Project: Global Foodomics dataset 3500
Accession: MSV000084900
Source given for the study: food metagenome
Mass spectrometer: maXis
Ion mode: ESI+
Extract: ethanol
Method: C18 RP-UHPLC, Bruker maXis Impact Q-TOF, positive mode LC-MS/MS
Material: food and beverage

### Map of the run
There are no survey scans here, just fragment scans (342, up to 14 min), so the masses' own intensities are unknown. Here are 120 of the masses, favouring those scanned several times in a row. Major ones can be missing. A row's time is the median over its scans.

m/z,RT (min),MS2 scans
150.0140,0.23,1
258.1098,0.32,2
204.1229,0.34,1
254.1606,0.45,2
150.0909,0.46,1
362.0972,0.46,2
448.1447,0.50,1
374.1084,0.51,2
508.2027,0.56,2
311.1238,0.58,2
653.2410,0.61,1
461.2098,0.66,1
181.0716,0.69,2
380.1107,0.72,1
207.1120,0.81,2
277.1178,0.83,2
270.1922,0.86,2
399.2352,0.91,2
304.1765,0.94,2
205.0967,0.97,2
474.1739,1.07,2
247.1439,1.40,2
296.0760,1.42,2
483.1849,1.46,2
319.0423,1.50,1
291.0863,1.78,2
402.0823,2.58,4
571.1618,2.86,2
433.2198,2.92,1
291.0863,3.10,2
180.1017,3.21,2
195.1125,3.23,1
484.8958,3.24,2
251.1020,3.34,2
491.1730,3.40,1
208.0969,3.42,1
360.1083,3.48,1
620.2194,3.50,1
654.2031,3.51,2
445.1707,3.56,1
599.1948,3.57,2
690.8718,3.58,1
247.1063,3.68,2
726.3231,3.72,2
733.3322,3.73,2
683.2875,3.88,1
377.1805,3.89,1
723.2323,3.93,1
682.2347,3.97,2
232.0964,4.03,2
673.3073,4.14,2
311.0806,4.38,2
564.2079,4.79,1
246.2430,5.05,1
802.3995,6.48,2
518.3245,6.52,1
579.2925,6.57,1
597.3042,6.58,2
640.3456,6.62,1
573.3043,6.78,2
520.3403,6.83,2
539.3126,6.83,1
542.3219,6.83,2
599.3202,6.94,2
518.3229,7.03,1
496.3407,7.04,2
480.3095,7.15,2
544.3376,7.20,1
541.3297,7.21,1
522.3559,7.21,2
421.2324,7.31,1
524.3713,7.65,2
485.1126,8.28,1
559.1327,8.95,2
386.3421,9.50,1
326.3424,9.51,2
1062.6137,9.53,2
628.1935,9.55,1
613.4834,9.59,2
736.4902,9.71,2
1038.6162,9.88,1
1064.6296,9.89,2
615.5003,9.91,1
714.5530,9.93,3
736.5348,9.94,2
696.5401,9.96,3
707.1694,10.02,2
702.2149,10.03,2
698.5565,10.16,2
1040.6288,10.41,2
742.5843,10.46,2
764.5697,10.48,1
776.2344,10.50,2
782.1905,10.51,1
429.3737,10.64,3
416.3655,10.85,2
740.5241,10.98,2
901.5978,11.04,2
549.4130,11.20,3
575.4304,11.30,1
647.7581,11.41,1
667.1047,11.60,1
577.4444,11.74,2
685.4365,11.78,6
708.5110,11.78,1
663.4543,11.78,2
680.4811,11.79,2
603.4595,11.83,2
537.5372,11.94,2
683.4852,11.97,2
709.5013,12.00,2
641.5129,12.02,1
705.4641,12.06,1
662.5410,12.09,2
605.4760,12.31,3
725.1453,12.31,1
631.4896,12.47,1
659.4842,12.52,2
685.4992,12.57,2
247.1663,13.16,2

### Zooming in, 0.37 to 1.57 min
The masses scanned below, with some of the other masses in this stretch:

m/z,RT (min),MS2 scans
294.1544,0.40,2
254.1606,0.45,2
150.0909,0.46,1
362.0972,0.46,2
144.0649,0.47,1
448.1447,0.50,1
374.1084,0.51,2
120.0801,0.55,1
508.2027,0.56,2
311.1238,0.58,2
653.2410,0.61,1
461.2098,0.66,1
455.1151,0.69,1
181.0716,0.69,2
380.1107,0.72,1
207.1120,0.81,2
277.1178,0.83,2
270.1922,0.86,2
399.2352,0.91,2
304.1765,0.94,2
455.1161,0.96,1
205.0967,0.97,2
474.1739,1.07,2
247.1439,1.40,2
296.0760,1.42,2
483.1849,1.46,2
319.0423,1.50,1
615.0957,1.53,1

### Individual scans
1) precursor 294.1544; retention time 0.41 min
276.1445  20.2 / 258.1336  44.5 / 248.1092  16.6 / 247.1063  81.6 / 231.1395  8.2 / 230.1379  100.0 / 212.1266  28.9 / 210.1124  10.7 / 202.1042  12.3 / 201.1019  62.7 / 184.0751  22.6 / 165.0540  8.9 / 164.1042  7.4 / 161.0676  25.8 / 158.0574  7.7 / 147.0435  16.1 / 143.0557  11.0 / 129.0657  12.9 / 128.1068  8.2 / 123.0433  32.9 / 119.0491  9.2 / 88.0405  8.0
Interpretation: Ion C12H24NO7+, likely [M+H]+ of C12H23NO7; structure open.
Fragment ions:
- m/z 119.0491 C8H7O+
- m/z 123.0433 C7H7O2+
- m/z 128.1068 C7H14NO+ (loss of C5H10O6)
- m/z 147.0435 C9H7O2+
- m/z 165.0540 C9H9O3+
- m/z 210.1124 C11H16NO3+
- m/z 212.1266 C11H18NO3+
- m/z 230.1379 C11H20NO4+ (loss of CH2O2 + H2O)
- m/z 258.1336 C12H20NO5+ (loss of 2 H2O)
- m/z 276.1445 C12H22NO6+ (loss of H2O)

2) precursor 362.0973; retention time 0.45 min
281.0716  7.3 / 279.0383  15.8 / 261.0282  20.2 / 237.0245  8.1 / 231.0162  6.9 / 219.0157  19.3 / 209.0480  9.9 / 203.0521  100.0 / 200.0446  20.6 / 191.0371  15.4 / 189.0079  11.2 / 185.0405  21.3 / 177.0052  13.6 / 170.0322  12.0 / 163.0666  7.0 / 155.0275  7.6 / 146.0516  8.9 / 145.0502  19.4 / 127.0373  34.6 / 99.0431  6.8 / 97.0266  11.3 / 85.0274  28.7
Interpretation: Losses from the precursor: C6H10O5 to 200.0446. Low-mass fragments fit 85.0274 C4H5O2+.

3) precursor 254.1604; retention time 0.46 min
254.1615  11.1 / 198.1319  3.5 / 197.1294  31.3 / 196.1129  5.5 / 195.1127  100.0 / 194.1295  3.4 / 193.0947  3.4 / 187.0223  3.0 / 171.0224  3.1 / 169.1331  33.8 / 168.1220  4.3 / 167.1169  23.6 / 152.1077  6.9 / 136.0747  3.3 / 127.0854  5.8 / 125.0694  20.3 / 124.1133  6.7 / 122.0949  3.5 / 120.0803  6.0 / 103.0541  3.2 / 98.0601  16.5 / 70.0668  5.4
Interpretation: Tentatively Verpacamide A, NC(N)=NCCCC1NC(=O)C2CCCN2C1=O or a related isomer (C11H19N5O2, [M+H]+).
Fragment ions:
- m/z 98.0601 C5H8NO+ (loss of C6H12N4O)
- m/z 120.0803 C8H10N+ (loss of C3H10N4O2)
- m/z 127.0854 C6H11N2O+ (loss of C5H9N3O)
- m/z 167.1169 C9H15N2O+ (loss of C2H5N3O)
- m/z 169.1331 C9H17N2O+ (loss of C2H3N3O)
- m/z 195.1127 C10H15N2O2+ (loss of CH5N3)
- m/z 254.1615 C11H20N5O2+ (precursor)

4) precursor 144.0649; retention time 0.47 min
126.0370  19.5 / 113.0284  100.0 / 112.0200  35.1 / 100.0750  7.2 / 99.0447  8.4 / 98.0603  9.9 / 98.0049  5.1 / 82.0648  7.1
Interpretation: Low-mass fragments fit 99.0447 C5H7O2+, 98.0603 C5H8NO+, 82.0648 C5H8N+.

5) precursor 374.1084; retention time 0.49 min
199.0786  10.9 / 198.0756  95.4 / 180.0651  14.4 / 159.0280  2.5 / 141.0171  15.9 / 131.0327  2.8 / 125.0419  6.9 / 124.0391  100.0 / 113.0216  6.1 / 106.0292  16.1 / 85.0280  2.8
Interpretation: Ion C15H20NO10+, likely [M+H]+ of C15H19NO10; structure open. Class: Organooxygen compounds.
Fragment ions:
- m/z 106.0292 C6H4NO+
- m/z 124.0391 C6H6NO2+
- m/z 141.0171 C6H5O4+
- m/z 180.0651 C9H10NO3+ (loss of C6H10O7)
- m/z 198.0756 C9H12NO4+ (loss of C6H8O6)
Structure candidates for C15H19NO10 [M+H]+, most likely first:
- O=C(OCC(O)COC1OC(C(=O)O)C(O)C(O)C1O)c1cccnc1 (in silico) 15%
- O=C(OCC(CO)OC1OC(C(=O)O)C(O)C(O)C1O)c1cccnc1 (in silico) 6%
- other 79%

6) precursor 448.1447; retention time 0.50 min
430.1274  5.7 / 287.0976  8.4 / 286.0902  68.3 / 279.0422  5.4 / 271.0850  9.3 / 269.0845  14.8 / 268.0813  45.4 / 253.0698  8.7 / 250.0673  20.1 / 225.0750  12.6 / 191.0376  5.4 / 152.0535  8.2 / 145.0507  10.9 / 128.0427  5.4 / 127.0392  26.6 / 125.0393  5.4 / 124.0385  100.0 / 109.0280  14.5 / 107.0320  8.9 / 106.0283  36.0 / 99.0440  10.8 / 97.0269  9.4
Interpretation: Ion C18H26NO12+, likely [M+H]+ of C18H25NO12; structure open.
Fragment ions:
- m/z 97.0269 C5H5O2+
- m/z 99.0440 C5H7O2+
- m/z 106.0283 C6H4NO+
- m/z 109.0280 C6H5O2+
- m/z 124.0385 C6H6NO2+
- m/z 127.0392 C6H7O3+
- m/z 145.0507 C9H7NO+•
- m/z 225.0750 C11H13O5+
- m/z 253.0698 C12H13O6+ (loss of C6H13NO6)
- m/z 268.0813 C12H14NO6+ (loss of C6H12O6)
- m/z 286.0902 C12H16NO7+ (loss of C6H10O5)
- m/z 287.0976 C9H19O10+ (loss of C9H7NO2)
Structure candidates for C18H25NO12 [M+H]+, most likely first:
- O=C(OCC1OC(OC2(CO)OC(CO)C(O)C2O)C(O)C(O)C1O)c1cccnc1 (in silico) 16%
- O=C(OCC1OC(OC2OC(CO)C(O)C(O)C2O)C(O)C(O)C1O)c1cccnc1 (in silico) 5%
- other 79%

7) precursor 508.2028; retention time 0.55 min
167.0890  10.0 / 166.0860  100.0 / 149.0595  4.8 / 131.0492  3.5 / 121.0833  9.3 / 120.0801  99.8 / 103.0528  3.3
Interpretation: Best ion formula, uncertain: C21H34NO13+. Another ion of the same compound would help confirm this.
Fragment ions:
- m/z 120.0801 C8H10N+
- m/z 149.0595 C9H9O2+
- m/z 166.0860 C9H12NO2+

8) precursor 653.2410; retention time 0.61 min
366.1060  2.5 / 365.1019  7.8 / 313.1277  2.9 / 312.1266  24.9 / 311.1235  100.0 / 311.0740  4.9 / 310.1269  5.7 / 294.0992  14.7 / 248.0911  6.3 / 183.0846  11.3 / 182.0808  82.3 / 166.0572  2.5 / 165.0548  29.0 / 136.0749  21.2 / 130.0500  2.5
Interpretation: Tentative formulas, best first: C26H41N2O17+ 0.18.

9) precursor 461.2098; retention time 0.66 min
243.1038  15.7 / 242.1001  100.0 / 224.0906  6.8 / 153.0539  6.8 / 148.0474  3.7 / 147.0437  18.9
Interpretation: The ion is C18H34N2NaO10+.
Fragment ions:
- m/z 147.0437 C9H7O2+
- m/z 153.0539 C8H9O3+
- m/z 224.0906 C11H14NO4+

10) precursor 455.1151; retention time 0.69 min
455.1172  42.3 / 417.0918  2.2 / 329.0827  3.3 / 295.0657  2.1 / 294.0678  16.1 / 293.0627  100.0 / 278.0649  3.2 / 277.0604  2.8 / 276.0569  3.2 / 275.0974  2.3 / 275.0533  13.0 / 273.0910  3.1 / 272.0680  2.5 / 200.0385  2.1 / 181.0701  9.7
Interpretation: Ion C18H24NaO12+, likely [M+Na]+ of C18H24O12; structure open.
Fragment ions:
- m/z 181.0701 C6H13O6+
- m/z 275.0533 C12H12NaO6+ (loss of C6H12O6)
- m/z 293.0627 C12H14NaO7+ (loss of C6H10O5)
- m/z 455.1172 C18H24NaO12+ (precursor)
Structure candidates for C18H24O12 [M+Na]+, most likely first:
- Griselinoside, COC(=O)C1=COC(OC2OC(CO)C(O)C(O)C2O)C2C(C(=O)OC)CC(=O)C12 29%
- Asperulosidic acid, CC(=O)OCC1=CC(O)C2C(C(=O)O)=COC(OC3OC(CO)C(O)C(O)C3O)C12 10%
- other 61%

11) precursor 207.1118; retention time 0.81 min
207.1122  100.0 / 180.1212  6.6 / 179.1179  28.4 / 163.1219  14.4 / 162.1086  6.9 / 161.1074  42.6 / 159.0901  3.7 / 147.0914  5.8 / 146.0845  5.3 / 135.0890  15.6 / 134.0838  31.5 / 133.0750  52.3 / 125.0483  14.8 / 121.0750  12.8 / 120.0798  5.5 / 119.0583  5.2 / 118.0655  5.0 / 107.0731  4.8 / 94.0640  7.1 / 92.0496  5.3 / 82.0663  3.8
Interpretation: Ion C11H15N2O2+, likely [M+H]+ of C11H14N2O2; structure open.
Fragment ions:
- m/z 92.0496 C6H6N+ (loss of C5H9NO2)
- m/z 94.0640 C6H8N+ (loss of C5H7NO2)
- m/z 118.0655 C8H8N+ (loss of C3H7NO2)
- m/z 120.0798 C8H10N+ (loss of C3H5NO2)
- m/z 121.0750 C7H9N2+ (loss of C4H6O2)
- m/z 133.0750 C8H9N2+ (loss of C3H6O2)
- m/z 134.0838 C8H10N2+•
- m/z 147.0914 C9H11N2+ (loss of C2H4O2)
- m/z 159.0901 C10H11N2+ (loss of CH4O2)
- m/z 161.1074 C10H13N2+ (loss of CH2O2)
- m/z 163.1219 C10H15N2+ (loss of CO2)
- m/z 179.1179 C10H15N2O+ (loss of CO)
- m/z 207.1122 C11H15N2O2+ (precursor)

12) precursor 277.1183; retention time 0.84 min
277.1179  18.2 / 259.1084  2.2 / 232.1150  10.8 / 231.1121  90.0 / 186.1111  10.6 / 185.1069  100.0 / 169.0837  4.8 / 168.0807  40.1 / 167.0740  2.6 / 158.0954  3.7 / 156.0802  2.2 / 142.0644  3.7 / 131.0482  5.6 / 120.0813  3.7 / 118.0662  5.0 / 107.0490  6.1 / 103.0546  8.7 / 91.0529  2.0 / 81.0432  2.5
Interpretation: Ion C14H17N2O4+, likely [M+H]+ of C14H16N2O4; structure open. Class: Carboxylic acids and derivatives.
Fragment ions:
- m/z 103.0546 C8H7+ (loss of C6H10N2O4)
- m/z 107.0490 C7H7O+ (loss of C7H10N2O3)
- m/z 131.0482 C9H7O+ (loss of C5H10N2O3)
- m/z 168.0807 C12H10N+ (loss of C2H7NO4)
- m/z 185.1069 C12H13N2+ (loss of C2H4O4)
- m/z 231.1121 C13H15N2O2+ (loss of CH2O2)
- m/z 277.1179 C14H17N2O4+ (precursor)
Structure candidates for C14H16N2O4 [M+H]+, most likely first:
- N#CCCC(NC(Cc1ccccc1)C(=O)O)C(=O)O (in silico) 16%
- other 84%

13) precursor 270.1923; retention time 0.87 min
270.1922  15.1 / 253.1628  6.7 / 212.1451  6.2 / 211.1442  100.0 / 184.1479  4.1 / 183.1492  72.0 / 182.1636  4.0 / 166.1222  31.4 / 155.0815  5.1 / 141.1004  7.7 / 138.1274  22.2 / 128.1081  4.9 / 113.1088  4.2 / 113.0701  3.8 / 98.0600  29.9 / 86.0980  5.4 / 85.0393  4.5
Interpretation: Ion C12H24N5O2+, likely [M+H]+ of C12H23N5O2; structure open. Class: Carboxylic acids and derivatives.
Fragment ions:
- m/z 85.0393 C3H5N2O+ (loss of C9H19N3O)
- m/z 98.0600 C5H8NO+ (loss of C7H16N4O)
- m/z 138.1274 C9H16N+ (loss of C3H8N4O2)
- m/z 155.0815 C7H11N2O2+ (loss of C5H13N3)
- m/z 166.1222 C10H16NO+ (loss of C2H8N4O)
- m/z 182.1636 C10H20N3+ (loss of C2H4N2O2)
- m/z 183.1492 C10H19N2O+ (loss of C2H5N3O)
- m/z 211.1442 C11H19N2O2+ (loss of CH5N3)
- m/z 270.1922 C12H24N5O2+ (precursor)
Structure candidates for C12H23N5O2 [M+H]+, most likely first:
- cyclo(L-Leu-Arg), CC(C)CC1NC(=O)C(CCCNC(=N)N)NC1=O 44%
- CCC(C)C1NC(=O)C(CCCNC(=N)N)NC1=O (in silico) 7%
- other 49%

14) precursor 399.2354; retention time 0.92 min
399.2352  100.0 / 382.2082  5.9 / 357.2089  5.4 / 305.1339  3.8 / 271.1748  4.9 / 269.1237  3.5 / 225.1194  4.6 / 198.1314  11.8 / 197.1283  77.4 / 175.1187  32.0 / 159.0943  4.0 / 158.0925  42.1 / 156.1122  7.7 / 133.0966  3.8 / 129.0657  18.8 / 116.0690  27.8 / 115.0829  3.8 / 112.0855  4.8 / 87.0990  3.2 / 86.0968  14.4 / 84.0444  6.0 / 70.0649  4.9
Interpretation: Ion C17H31N6O5+, likely [M+H]+ of C17H30N6O5; structure open. Class: Polypeptides.
Fragment ions:
- m/z 70.0649 C4H8N+
- m/z 84.0444 C4H6NO+
- m/z 86.0968 C5H12N+
- m/z 112.0855 C5H10N3+
- m/z 129.0657 C5H9N2O2+
- m/z 133.0966 C5H13N2O2+
- m/z 156.1122 C7H14N3O+
- m/z 158.0925 C6H12N3O2+
- m/z 175.1187 C6H15N4O2+
- m/z 197.1283 C10H17N2O2+
- m/z 225.1194 C6H17N4O5+ (loss of C11H14N2)
- m/z 269.1237 C11H17N4O4+ (loss of C6H14N2O)
- m/z 271.1748 C12H23N4O3+ (loss of C5H8N2O2)
- m/z 382.2082 C17H28N5O5+ (loss of NH3)
- m/z 399.2352 C17H31N6O5+ (precursor)
Structure candidates for C17H30N6O5 [M+H]+, most likely first:
- CC(C)CC(NC(=O)C1CCC(=O)N1)C(=O)NC(CCCN=C(N)N)C(=O)O 45%
- Pyroglutamylisoleucylarginine, CCC(C)C(NC(=O)C1CCC(=O)N1)C(=O)NC(CCCN=C(N)N)C(=O)O 12%
- other 43%

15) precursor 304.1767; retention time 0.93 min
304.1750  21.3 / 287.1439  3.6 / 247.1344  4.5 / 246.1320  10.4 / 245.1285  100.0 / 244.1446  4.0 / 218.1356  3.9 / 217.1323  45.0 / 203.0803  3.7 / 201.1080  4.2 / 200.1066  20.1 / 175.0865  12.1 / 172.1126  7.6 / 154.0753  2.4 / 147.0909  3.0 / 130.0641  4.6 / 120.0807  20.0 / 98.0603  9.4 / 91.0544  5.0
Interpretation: Likely N=C(N)NCCCC1NC(=O)C(Cc2ccccc2)NC1=O or a close isomer (C15H21N5O2, [M+H]+). Class: Carboxylic acids and derivatives.
Fragment ions:
- m/z 91.0544 C7H7+
- m/z 98.0603 C5H8NO+
- m/z 120.0807 C8H10N+ (loss of C7H12N4O2)
- m/z 130.0641 C9H8N+ (loss of C6H14N4O2)
- m/z 175.0865 C10H11N2O+ (loss of C5H11N3O)
- m/z 200.1066 C13H14NO+ (loss of C2H8N4O)
- m/z 217.1323 C13H17N2O+ (loss of C2H5N3O)
- m/z 245.1285 C14H17N2O2+ (loss of CH5N3)
- m/z 304.1750 C15H22N5O2+ (precursor)

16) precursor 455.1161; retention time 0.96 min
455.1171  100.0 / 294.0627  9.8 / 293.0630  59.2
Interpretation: Ion C18H24NaO12+, likely [M+Na]+ of C18H24O12; structure open.
Fragment ions:
- m/z 293.0630 C12H14NaO7+ (loss of C6H10O5)
- m/z 455.1171 C18H24NaO12+ (precursor)
Structure candidates for C18H24O12 [M+Na]+, most likely first:
- Griselinoside, COC(=O)C1=COC(OC2OC(CO)C(O)C(O)C2O)C2C(C(=O)OC)CC(=O)C12 29%
- Asperulosidic acid, CC(=O)OCC1=CC(O)C2C(C(=O)O)=COC(OC3OC(CO)C(O)C(O)C3O)C12 10%
- other 61%

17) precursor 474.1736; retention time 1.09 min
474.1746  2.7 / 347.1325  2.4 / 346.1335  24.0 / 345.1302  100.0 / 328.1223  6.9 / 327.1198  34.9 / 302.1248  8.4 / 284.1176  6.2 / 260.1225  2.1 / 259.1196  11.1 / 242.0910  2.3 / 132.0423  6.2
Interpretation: Likely Folinic acid, Nc1nc(=O)c2c([nH]1)NCC(CNc1ccc(C(=O)NC(CCC(=O)O)C(=O)O)cc1)N2C=O (C20H23N7O7, [M+H]+). Class: Carboxylic acids and derivatives.
Fragment ions:
- m/z 345.1302 C15H17N6O4+ (loss of C5H7NO3)
- m/z 474.1746 C20H24N7O7+ (precursor)
Structure candidates for C20H23N7O7 [M+H]+, most likely first:
- Folinic acid, Nc1nc(=O)c2c([nH]1)NCC(CNc1ccc(C(=O)NC(CCC(=O)O)C(=O)O)cc1)N2C=O 75%
- CN1C(=O)c2nc(N)nc(=O)n2CC1CNc1ccc(C(=O)NC(CCC(=O)O)C(=O)O)cc1 5%
- 10-Formyltetrahydrofolate, Nc1nc2c(c(=O)[nH]1)NC(CN(C=O)c1ccc(C(=O)NC(CCC(=O)O)C(=O)O)cc1)CN2 3%
- other 17%

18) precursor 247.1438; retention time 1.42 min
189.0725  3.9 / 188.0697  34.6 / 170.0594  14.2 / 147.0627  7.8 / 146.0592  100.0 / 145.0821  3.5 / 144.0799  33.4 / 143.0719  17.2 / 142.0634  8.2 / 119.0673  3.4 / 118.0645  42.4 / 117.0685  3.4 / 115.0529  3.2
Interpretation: The ion is C14H19N2O2+. Class: Carboxylic acids and derivatives.
Fragment ions:
- m/z 118.0645 C8H8N+ (loss of C6H11NO2)
- m/z 143.0719 C10H9N+•
- m/z 144.0799 C10H10N+ (loss of C4H9NO2)
- m/z 146.0592 C9H8NO+ (loss of C5H11NO)
- m/z 170.0594 C11H8NO+
- m/z 188.0697 C11H10NO2+ (loss of C3H9N)

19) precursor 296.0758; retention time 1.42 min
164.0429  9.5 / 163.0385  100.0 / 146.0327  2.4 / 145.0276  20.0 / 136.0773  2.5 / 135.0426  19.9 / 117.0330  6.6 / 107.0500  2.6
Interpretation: The ion is C13H14NO7+.
Fragment ions:
- m/z 117.0330 C8H5O+ (loss of C5H9NO6)
- m/z 135.0426 C8H7O2+ (loss of C5H7NO5)
- m/z 145.0276 C9H5O2+ (loss of C4H9NO5)
- m/z 163.0385 C9H7O3+ (loss of C4H7NO4)

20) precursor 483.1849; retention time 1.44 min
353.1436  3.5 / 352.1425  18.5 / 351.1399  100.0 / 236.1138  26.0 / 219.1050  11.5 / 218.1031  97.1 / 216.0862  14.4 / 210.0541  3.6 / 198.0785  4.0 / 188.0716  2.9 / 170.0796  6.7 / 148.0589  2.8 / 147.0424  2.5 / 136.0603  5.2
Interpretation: Ion C19H27N6O9+, likely [M+H]+ of C19H26N6O9; structure open.
Fragment ions:
- m/z 170.0796 C8H12NO3+
- m/z 218.1031 C10H12N5O+
- m/z 236.1138 C10H14N5O2+
- m/z 351.1399 C14H19N6O5+ (loss of C5H8O4)
Structure candidates for C19H26N6O9 [M+H]+, most likely first:
- O=C(O)CC(NC(=O)CCCCNc1ncnc2c1ncn2C1OC(CO)C(O)C1O)C(=O)O (in silico) 13%
- other 87%

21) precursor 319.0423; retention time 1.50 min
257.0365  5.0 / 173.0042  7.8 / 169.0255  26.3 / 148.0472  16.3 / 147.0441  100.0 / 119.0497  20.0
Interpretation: The ion is C13H12NaO8+. Class: Cinnamic acids and derivatives.
Fragment ions:
- m/z 119.0497 C8H7O+ (loss of C5H5NaO7)
- m/z 147.0441 C9H7O2+ (loss of C4H5NaO6)
- m/z 169.0255 C9H6NaO2+ (loss of C4H6O6)
- m/z 173.0042 C4H6NaO6+ (loss of C9H6O2)

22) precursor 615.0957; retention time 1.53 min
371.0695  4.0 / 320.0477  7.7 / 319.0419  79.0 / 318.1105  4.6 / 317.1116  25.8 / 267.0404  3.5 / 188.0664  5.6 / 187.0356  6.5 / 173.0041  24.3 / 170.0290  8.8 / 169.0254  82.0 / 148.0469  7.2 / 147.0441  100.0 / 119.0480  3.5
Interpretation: Tentatively Coutaric acid, O=C(C=Cc1ccc(O)cc1)OC(C(=O)O)C(O)C(=O)O (C13H12O8, [2M+Na]+). Class: Cinnamic acids and derivatives. Another ion of the same compound would help confirm this.
Fragment ions:
- m/z 147.0441 C9H7O2+
- m/z 169.0254 C9H6NaO2+
- m/z 173.0041 C4H6NaO6+
- m/z 187.0356 C9H8NaO3+
- m/z 317.1116 C19H18NaO3+

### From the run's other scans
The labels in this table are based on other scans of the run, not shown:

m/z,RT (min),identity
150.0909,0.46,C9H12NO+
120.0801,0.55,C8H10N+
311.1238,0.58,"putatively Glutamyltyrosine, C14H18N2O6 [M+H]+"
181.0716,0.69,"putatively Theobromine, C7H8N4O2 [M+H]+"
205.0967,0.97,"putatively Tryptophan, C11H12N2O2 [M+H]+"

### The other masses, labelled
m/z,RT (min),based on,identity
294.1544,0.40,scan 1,probably C12H23NO7 [M+H]+
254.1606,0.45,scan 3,"tentatively Verpacamide A or an isomer, C11H19N5O2 [M+H]+"
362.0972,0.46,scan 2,unknown
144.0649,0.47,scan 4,unknown
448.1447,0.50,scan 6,probably C18H25NO12 [M+H]+
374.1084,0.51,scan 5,probably C15H19NO10 [M+H]+
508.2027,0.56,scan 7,tentatively C21H34NO13+
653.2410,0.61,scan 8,unknown
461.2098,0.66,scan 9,C18H34N2NaO10+
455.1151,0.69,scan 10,probably C18H24O12 [M+Na]+
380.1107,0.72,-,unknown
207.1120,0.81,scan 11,probably C11H14N2O2 [M+H]+
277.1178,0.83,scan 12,probably C14H16N2O4 [M+H]+
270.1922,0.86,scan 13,probably C12H23N5O2 [M+H]+
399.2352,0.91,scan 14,probably C17H30N6O5 [M+H]+
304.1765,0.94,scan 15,"likely N=C(N)NCCCC1NC(=O)C(Cc2ccccc2)NC1=O or an isomer, C15H21N5O2 [M+H]+"
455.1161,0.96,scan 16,probably C18H24O12 [M+Na]+
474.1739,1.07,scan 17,"likely Folinic acid, C20H23N7O7 [M+H]+"
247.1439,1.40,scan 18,C14H19N2O2+
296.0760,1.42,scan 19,C13H14NO7+
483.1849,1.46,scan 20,probably C19H26N6O9 [M+H]+
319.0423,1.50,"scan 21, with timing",probably [M+Na]+ of the molecule that gives 615.0957 (tentatively Coutaric acid)
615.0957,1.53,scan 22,"tentatively Coutaric acid, C13H12O8 [2M+Na]+"

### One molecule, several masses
- At 1.53 min, 2 masses probably come from one molecule, tentatively Coutaric acid (C13H12O8): 615.0957 [2M+Na]+ and 319.0423 [M+Na]+.